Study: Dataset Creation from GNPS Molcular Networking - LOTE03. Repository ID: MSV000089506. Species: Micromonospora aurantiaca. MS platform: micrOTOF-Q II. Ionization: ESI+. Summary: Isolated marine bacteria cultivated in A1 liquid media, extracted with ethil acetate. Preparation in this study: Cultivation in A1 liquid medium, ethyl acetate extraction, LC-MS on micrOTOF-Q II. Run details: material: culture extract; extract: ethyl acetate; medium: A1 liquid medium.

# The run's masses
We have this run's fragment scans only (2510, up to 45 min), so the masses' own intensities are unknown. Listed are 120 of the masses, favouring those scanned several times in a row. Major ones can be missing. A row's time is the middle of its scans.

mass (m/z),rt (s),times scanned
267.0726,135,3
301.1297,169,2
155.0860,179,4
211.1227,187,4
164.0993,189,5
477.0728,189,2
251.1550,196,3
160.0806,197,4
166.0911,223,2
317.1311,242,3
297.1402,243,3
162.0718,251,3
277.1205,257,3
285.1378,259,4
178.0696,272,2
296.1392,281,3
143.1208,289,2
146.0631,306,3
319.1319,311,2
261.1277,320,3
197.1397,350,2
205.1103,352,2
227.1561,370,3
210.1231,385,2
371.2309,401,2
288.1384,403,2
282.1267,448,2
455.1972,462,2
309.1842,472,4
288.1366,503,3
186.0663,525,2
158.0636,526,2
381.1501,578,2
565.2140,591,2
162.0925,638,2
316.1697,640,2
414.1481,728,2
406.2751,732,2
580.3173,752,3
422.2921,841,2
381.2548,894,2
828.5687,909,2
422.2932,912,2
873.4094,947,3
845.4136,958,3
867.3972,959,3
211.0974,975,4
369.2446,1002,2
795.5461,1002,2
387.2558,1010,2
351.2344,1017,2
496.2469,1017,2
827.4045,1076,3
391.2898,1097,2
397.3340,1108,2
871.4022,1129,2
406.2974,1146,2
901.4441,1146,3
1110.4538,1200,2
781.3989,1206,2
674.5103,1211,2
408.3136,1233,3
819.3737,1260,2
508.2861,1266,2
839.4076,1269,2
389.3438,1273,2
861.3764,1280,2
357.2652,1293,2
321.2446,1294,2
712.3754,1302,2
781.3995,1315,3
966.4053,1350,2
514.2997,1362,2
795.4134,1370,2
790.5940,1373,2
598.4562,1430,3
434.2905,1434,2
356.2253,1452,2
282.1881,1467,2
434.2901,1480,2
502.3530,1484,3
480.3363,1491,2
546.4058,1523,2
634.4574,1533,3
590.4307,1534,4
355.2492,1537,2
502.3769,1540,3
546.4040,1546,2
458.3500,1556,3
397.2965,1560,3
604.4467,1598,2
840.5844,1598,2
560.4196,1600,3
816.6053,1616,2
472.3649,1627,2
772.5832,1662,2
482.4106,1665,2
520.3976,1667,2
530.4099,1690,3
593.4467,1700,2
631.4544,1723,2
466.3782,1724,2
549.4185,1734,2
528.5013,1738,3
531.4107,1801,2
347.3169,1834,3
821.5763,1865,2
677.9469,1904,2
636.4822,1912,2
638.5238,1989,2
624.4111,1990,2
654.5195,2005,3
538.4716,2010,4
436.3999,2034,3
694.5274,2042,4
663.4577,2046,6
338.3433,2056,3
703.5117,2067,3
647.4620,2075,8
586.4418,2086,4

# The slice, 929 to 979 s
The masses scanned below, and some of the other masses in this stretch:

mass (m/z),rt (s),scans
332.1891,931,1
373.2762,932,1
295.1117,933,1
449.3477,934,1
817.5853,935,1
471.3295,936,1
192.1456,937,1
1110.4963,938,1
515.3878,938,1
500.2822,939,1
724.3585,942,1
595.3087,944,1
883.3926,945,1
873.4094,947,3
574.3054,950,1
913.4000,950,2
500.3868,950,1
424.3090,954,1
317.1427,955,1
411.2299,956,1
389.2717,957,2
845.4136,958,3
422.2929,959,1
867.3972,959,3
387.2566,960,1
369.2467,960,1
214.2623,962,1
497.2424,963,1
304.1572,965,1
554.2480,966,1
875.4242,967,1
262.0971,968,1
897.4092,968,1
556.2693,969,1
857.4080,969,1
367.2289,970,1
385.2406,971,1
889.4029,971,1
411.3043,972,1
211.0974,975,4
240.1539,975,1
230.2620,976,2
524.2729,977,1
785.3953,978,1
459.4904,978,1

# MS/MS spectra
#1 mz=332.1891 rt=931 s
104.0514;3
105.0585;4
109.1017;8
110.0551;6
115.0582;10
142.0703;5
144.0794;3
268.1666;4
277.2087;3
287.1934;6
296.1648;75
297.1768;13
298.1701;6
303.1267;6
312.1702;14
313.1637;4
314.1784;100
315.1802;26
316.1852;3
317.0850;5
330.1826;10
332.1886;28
Ion formula probably C19H26NO4+. Confidence 0.83.
Annotated peaks: 109.1017: C8H13+; 296.1648: C19H22NO2+ (2 H2O lost); 314.1784: C19H24NO3+ (H2O lost)

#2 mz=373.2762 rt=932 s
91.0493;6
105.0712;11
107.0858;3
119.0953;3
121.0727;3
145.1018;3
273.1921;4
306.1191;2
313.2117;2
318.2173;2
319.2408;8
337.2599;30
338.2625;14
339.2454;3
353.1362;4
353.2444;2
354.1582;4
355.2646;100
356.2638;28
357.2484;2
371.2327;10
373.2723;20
Ion C24H37O3+, likely [M+H]+ of C24H36O3; structure open. Confidence 0.80.
Annotated peaks: 105.0712: C8H9+; 319.2408: C24H31+ (3 H2O lost); 355.2646: C24H35O2+ (H2O lost); 373.2723: C24H37O3+ (precursor)

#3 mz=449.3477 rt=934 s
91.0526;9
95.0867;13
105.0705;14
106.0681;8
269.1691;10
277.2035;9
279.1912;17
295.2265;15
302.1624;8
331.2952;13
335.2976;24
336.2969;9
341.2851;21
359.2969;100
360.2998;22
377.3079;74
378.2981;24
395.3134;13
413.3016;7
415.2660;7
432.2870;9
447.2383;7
Ion formula probably C24H49O7+. Confidence 0.58.
Annotated peaks: 91.0526: C7H7+; 95.0867: C7H11+; 105.0705: C8H9+; 277.2035: C14H29O5+ (C10H20O2 lost); 335.2976: C22H39O2+; 359.2969: C24H39O2+; 377.3079: C24H41O3+; 395.3134: C24H43O4+ (3 H2O lost)

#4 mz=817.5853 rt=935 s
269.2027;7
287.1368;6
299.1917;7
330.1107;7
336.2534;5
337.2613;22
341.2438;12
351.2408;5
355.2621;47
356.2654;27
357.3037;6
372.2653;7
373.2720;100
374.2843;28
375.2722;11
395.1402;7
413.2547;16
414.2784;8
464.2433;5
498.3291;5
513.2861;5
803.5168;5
Ion formula probably C48H81O10+. Confidence 0.90.
Annotated peaks: 287.1368: C10H23O9+; 337.2613: C17H37O6+; 351.2408: C17H35O7+; 355.2621: C24H35O2+; 357.3037: C21H41O4+; 373.2720: C24H37O3+; 413.2547: C22H37O7+

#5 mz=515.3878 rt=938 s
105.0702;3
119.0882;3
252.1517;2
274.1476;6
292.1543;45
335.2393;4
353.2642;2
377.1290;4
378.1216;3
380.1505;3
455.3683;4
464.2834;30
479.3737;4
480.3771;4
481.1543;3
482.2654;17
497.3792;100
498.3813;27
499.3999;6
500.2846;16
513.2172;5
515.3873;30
Ion formula probably C31H51N2O4+. Confidence 0.57.
Annotated peaks: 292.1543: C16H22NO4+; 455.3683: C29H47N2O2+ (C2H4O2 lost); 497.3792: C31H49N2O3+ (H2O lost); 515.3873: C31H51N2O4+ (precursor)

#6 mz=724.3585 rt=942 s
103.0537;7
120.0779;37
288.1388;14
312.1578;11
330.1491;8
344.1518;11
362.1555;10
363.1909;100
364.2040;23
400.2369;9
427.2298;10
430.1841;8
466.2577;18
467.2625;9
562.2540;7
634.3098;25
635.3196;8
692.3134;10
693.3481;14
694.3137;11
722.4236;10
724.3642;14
Ranked ion formulas (unconfirmed): C36H54NO14+ 0.14. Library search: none.

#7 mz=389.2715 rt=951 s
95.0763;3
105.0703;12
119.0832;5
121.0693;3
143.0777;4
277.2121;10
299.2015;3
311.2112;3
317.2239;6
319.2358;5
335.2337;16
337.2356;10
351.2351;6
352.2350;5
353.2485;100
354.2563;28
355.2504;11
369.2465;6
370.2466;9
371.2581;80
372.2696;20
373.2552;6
Ion C24H37O4+, likely [M+H]+ of C24H36O4; structure open. Confidence 0.74. Likely class: Steroids and steroid derivatives.
Annotated peaks: 105.0703: C8H9+; 317.2239: C24H29+; 335.2337: C24H31O+ (3 H2O lost); 337.2356: C20H33O4+ (C4H4 lost); 353.2485: C24H33O2+ (2 H2O lost); 371.2581: C24H35O3+ (H2O lost)

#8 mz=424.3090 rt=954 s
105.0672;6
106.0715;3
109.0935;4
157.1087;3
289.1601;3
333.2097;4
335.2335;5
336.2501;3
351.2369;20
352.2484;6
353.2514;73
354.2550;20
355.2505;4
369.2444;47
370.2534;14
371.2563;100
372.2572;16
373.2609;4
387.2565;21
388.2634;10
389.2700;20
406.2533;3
Ion C24H42NO5+, likely [M+NH4]+ of C24H38O5; structure open. Confidence 0.90. Likely class: Steroids and steroid derivatives.
Annotated peaks: 335.2335: C24H31O+; 352.2484: C20H34NO4+ (C4H8O lost); 353.2514: C24H33O2+; 355.2505: C20H35O5+ (C4H7N lost); 371.2563: C24H35O3+ (2 H2O + NH3 lost); 389.2700: C24H37O4+ (H2O + NH3 lost)

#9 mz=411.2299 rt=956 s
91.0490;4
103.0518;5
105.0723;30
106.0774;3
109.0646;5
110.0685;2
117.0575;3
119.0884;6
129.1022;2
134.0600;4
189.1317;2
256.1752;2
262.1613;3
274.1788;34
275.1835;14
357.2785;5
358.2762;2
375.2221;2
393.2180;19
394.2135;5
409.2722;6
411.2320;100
Neutral losses: H2O to 393.2180. Ranked ion formulas (unconfirmed): C19H36N2NaO4S+ 0.08. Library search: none.

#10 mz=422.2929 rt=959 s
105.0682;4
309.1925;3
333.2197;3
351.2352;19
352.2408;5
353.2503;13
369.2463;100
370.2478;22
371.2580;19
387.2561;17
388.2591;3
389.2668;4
Neutral losses: H2O + NH3 to 387.2561. Ranked ion formulas (unconfirmed): C24H40NO5+ 0.63. Under C24H40NO5+: fragments: 387.2561 C24H35O4+, 369.2463 C24H33O3+, 351.2352 C24H31O2+. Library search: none.

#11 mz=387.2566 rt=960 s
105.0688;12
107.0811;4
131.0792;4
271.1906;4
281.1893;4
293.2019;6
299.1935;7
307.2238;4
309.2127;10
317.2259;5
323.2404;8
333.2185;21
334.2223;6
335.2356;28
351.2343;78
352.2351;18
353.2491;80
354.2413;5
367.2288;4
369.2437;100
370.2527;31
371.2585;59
Composition C24H35O4+; not identified further. Confidence 0.99.
Annotated peaks: 105.0688: C8H9+; 271.1906: C15H27O4+ (C9H8 lost); 281.1893: C20H25O+ (C4H10O3 lost); 323.2404: C23H31O+ (CH2O2 + H2O lost); 333.2185: C24H29O+ (3 H2O lost); 351.2343: C24H31O2+ (2 H2O lost); 369.2437: C24H33O3+ (H2O lost)
Candidates for C24H34O4 [M+H]+, with the chance of each: 3,12-Dioxo-5beta-chol-14-en-24-oic Acid, CC(CCC(=O)O)C1CC=C2C3CCC4CC(=O)CCC4(C)C3CC(=O)C21C 0.12; something else 0.88

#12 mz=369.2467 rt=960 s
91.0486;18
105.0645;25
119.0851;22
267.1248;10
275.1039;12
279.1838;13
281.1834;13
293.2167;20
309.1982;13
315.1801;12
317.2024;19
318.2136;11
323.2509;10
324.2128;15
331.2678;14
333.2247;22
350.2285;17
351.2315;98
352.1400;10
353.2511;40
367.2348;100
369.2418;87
Ion formula probably C24H33O3+. Another ion of the same compound would help confirm this. Much of the strong signal is not assigned to this ion.

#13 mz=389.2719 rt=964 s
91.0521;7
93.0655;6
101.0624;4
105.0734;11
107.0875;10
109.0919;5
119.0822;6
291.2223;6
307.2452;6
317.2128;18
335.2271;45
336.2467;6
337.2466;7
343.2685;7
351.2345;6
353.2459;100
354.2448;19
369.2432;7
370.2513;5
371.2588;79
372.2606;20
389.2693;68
Ion formula probably C24H37O4+. Confidence 0.80. Likely class: Steroids and steroid derivatives.
Annotated peaks: 107.0875: C8H11+; 307.2452: C23H31+; 317.2128: C20H29O3+ (C4H8O lost); 353.2459: C24H33O2+ (2 H2O lost); 371.2588: C24H35O3+ (H2O lost); 389.2693: C24H37O4+ (precursor)

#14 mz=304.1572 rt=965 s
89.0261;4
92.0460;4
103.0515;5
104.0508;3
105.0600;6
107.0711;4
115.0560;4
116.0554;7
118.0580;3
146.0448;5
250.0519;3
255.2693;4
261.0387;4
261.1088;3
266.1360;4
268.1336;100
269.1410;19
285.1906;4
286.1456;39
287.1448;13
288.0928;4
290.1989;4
Ion C17H22NO4+, likely [M+H]+ of C17H21NO4; structure open. Confidence 0.86.
Annotated peaks: 107.0711: C4H11O3+ (C13H11NO lost); 146.0448: C5H8NO4+ (C12H14 lost); 268.1336: C17H18NO2+ (2 H2O lost); 286.1456: C17H20NO3+ (H2O lost)
Candidates for C17H21NO4 [M+H]+, with the chance of each: Hydromorphinol, CN1CCC23c4c5ccc(O)c4OC2C(O)CCC3(O)C1C5 0.33; nor-6-Oxycodol, COc1ccc2c3c1OC1C(O)CCC4(O)C(C2)NCCC314 0.07; something else 0.60

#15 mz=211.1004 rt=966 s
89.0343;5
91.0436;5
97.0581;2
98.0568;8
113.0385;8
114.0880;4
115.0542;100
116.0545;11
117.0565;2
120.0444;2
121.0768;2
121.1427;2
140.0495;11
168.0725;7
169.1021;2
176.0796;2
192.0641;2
Ranked ion formulas (unconfirmed): C12H11N4+ 0.08. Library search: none.

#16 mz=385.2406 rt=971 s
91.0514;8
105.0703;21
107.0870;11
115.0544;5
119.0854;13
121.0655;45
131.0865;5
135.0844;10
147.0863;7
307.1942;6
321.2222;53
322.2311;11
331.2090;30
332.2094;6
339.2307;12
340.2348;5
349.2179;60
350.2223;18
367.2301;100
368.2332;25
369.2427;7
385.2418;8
Composition C24H33O4+; not identified further. Confidence 0.98.
Annotated peaks: 105.0703: C8H9+; 107.0870: C8H11+; 115.0544: C9H7+; 119.0854: C9H11+; 121.0655: C8H9O+; 131.0865: C10H11+; 307.1942: C18H27O4+ (C6H6 lost); 321.2222: C23H29O+ (CH2O2 + H2O lost); 331.2090: C24H27O+ (3 H2O lost); 339.2307: C23H31O2+ (CH2O2 lost); 349.2179: C24H29O2+ (2 H2O lost); 367.2301: C24H31O3+ (H2O lost); 385.2418: C24H33O4+ (precursor)
Candidates for C24H32O4 [M+H]+, with the chance of each: CC(CCC(=O)O)C1CCC2C3CCC4=CC(=O)C=CC4(C)C3CC(=O)C12C 0.21; something else 0.79

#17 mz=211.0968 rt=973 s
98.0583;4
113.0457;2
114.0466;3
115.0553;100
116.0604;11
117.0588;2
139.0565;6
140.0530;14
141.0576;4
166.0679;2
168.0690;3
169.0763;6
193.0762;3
Ranked ion formulas (unconfirmed): C11H15O4+ 0.56; C12H11N4+ 0.42. If right, neutral C11H14O4, [M+H]+. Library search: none.

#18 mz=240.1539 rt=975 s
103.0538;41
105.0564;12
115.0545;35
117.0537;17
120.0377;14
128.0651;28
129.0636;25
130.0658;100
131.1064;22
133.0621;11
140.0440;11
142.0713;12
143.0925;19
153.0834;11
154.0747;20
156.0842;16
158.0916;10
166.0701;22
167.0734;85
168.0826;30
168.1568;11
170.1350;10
Fragments with one fitting formula: 117.0537 C5H9O3+. No confident formula. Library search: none.

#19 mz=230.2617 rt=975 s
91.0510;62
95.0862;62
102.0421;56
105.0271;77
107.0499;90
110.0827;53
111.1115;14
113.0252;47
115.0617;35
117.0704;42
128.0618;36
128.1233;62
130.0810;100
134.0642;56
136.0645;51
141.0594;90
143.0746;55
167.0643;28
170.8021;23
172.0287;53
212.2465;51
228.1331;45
No confident formula. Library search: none.

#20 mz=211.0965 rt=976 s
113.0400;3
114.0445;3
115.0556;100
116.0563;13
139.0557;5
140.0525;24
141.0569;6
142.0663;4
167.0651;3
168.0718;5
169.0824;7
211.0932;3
Ranked ion formulas (unconfirmed): C11H15O4+ 0.33. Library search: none.

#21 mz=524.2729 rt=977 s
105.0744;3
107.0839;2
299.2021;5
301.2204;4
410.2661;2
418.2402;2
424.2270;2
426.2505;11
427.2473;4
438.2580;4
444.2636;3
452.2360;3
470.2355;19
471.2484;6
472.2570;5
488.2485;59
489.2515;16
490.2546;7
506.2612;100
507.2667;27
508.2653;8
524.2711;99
Neutral losses: H2O to 506.2612, 2 H2O to 488.2485, 3 H2O to 470.2355. Ranked ion formulas (unconfirmed): C30H36F2N3O3+ 0.10. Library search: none.

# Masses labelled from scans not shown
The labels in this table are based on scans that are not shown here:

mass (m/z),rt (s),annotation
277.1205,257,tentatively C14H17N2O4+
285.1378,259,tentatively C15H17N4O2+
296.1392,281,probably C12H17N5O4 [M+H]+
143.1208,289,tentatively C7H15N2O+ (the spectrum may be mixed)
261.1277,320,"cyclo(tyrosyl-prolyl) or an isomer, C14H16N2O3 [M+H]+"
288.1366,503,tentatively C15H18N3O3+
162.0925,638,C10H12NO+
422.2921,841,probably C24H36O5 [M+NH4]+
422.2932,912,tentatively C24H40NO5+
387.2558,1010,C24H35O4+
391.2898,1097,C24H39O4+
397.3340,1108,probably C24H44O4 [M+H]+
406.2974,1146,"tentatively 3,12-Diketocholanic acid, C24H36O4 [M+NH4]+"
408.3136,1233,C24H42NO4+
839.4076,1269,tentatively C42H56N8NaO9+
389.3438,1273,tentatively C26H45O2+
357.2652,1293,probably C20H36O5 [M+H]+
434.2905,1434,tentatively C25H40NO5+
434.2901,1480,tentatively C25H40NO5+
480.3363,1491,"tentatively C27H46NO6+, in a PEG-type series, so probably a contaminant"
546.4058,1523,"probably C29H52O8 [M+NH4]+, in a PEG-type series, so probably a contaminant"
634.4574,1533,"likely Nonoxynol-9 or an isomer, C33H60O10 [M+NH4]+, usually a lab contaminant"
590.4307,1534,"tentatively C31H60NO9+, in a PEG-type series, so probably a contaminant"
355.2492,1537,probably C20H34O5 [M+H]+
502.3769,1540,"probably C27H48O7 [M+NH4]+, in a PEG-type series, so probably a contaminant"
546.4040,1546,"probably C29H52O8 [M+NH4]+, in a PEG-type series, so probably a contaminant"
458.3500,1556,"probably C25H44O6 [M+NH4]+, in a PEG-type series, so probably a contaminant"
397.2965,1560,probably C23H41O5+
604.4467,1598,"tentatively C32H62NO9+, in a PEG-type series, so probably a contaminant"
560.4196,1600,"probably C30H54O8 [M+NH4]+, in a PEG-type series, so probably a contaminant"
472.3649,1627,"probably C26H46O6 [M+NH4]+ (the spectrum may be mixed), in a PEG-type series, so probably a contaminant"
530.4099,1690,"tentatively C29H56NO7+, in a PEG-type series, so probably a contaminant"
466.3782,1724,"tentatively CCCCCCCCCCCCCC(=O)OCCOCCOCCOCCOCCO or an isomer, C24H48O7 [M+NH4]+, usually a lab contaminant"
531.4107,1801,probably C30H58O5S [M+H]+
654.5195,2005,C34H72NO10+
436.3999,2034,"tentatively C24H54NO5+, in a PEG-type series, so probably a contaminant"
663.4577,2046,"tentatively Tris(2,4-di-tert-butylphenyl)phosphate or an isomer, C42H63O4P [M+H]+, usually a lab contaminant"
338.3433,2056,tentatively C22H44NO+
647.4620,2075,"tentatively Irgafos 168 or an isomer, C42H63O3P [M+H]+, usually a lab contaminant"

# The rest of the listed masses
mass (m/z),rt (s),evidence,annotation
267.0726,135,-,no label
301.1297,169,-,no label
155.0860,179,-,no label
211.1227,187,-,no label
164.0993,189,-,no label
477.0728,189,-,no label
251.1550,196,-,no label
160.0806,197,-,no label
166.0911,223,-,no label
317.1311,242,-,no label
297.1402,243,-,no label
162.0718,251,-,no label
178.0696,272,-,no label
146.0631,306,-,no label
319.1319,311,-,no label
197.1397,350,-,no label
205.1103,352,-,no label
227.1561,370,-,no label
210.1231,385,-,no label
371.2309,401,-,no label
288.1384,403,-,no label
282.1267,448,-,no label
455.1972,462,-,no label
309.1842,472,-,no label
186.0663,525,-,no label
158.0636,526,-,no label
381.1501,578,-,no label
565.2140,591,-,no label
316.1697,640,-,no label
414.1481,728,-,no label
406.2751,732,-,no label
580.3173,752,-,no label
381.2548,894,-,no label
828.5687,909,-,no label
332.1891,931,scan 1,tentatively C19H26NO4+
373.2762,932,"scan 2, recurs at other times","probably C24H36O3 [M+H]+ (perhaps background, or a peak's tail)"
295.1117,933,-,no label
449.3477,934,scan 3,tentatively C24H49O7+
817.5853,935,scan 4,tentatively C48H81O10+
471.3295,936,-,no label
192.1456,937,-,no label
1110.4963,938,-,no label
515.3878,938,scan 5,tentatively C31H51N2O4+
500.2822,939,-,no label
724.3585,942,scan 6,no label
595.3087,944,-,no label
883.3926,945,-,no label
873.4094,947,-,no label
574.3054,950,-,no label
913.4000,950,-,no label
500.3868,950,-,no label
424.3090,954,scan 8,probably C24H38O5 [M+NH4]+
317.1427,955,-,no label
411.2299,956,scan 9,no label
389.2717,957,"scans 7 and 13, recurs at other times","probably C24H36O4 [M+H]+ (perhaps background, or a peak's tail)"
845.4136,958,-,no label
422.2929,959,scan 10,no label
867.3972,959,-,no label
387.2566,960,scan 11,C24H35O4+
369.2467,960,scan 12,tentatively C24H33O3+ (the spectrum may be mixed)
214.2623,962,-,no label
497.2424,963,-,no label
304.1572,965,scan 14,probably C17H21NO4 [M+H]+
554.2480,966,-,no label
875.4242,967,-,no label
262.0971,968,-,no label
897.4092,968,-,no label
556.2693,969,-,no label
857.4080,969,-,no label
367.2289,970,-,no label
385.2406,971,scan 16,C24H33O4+
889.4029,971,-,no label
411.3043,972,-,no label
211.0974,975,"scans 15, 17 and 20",no label
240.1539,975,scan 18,no label
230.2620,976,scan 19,no label
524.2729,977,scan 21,no label
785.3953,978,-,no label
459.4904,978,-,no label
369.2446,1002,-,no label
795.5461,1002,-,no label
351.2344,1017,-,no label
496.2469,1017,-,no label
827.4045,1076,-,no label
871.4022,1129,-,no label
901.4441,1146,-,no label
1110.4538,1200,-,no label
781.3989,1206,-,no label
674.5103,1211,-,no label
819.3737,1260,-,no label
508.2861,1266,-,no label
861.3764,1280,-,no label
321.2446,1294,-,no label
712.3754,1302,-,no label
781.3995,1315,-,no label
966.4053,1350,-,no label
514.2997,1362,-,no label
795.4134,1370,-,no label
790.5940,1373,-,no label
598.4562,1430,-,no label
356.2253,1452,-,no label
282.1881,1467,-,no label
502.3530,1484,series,"likely a PEG-type polymer or detergent, in a series 44.026 Da apart in neutral mass"
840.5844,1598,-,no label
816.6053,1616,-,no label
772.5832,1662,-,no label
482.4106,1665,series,"likely a PEG-type polymer or detergent, in a series 44.026 Da apart in neutral mass"
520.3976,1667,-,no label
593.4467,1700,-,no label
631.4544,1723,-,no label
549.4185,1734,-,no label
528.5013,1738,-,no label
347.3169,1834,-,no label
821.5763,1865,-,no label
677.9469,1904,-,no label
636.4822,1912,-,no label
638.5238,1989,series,"likely a PEG-type polymer or detergent, in a series 44.026 Da apart in neutral mass"
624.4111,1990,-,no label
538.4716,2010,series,"likely a PEG-type polymer or detergent, in a series 44.026 Da apart in neutral mass"
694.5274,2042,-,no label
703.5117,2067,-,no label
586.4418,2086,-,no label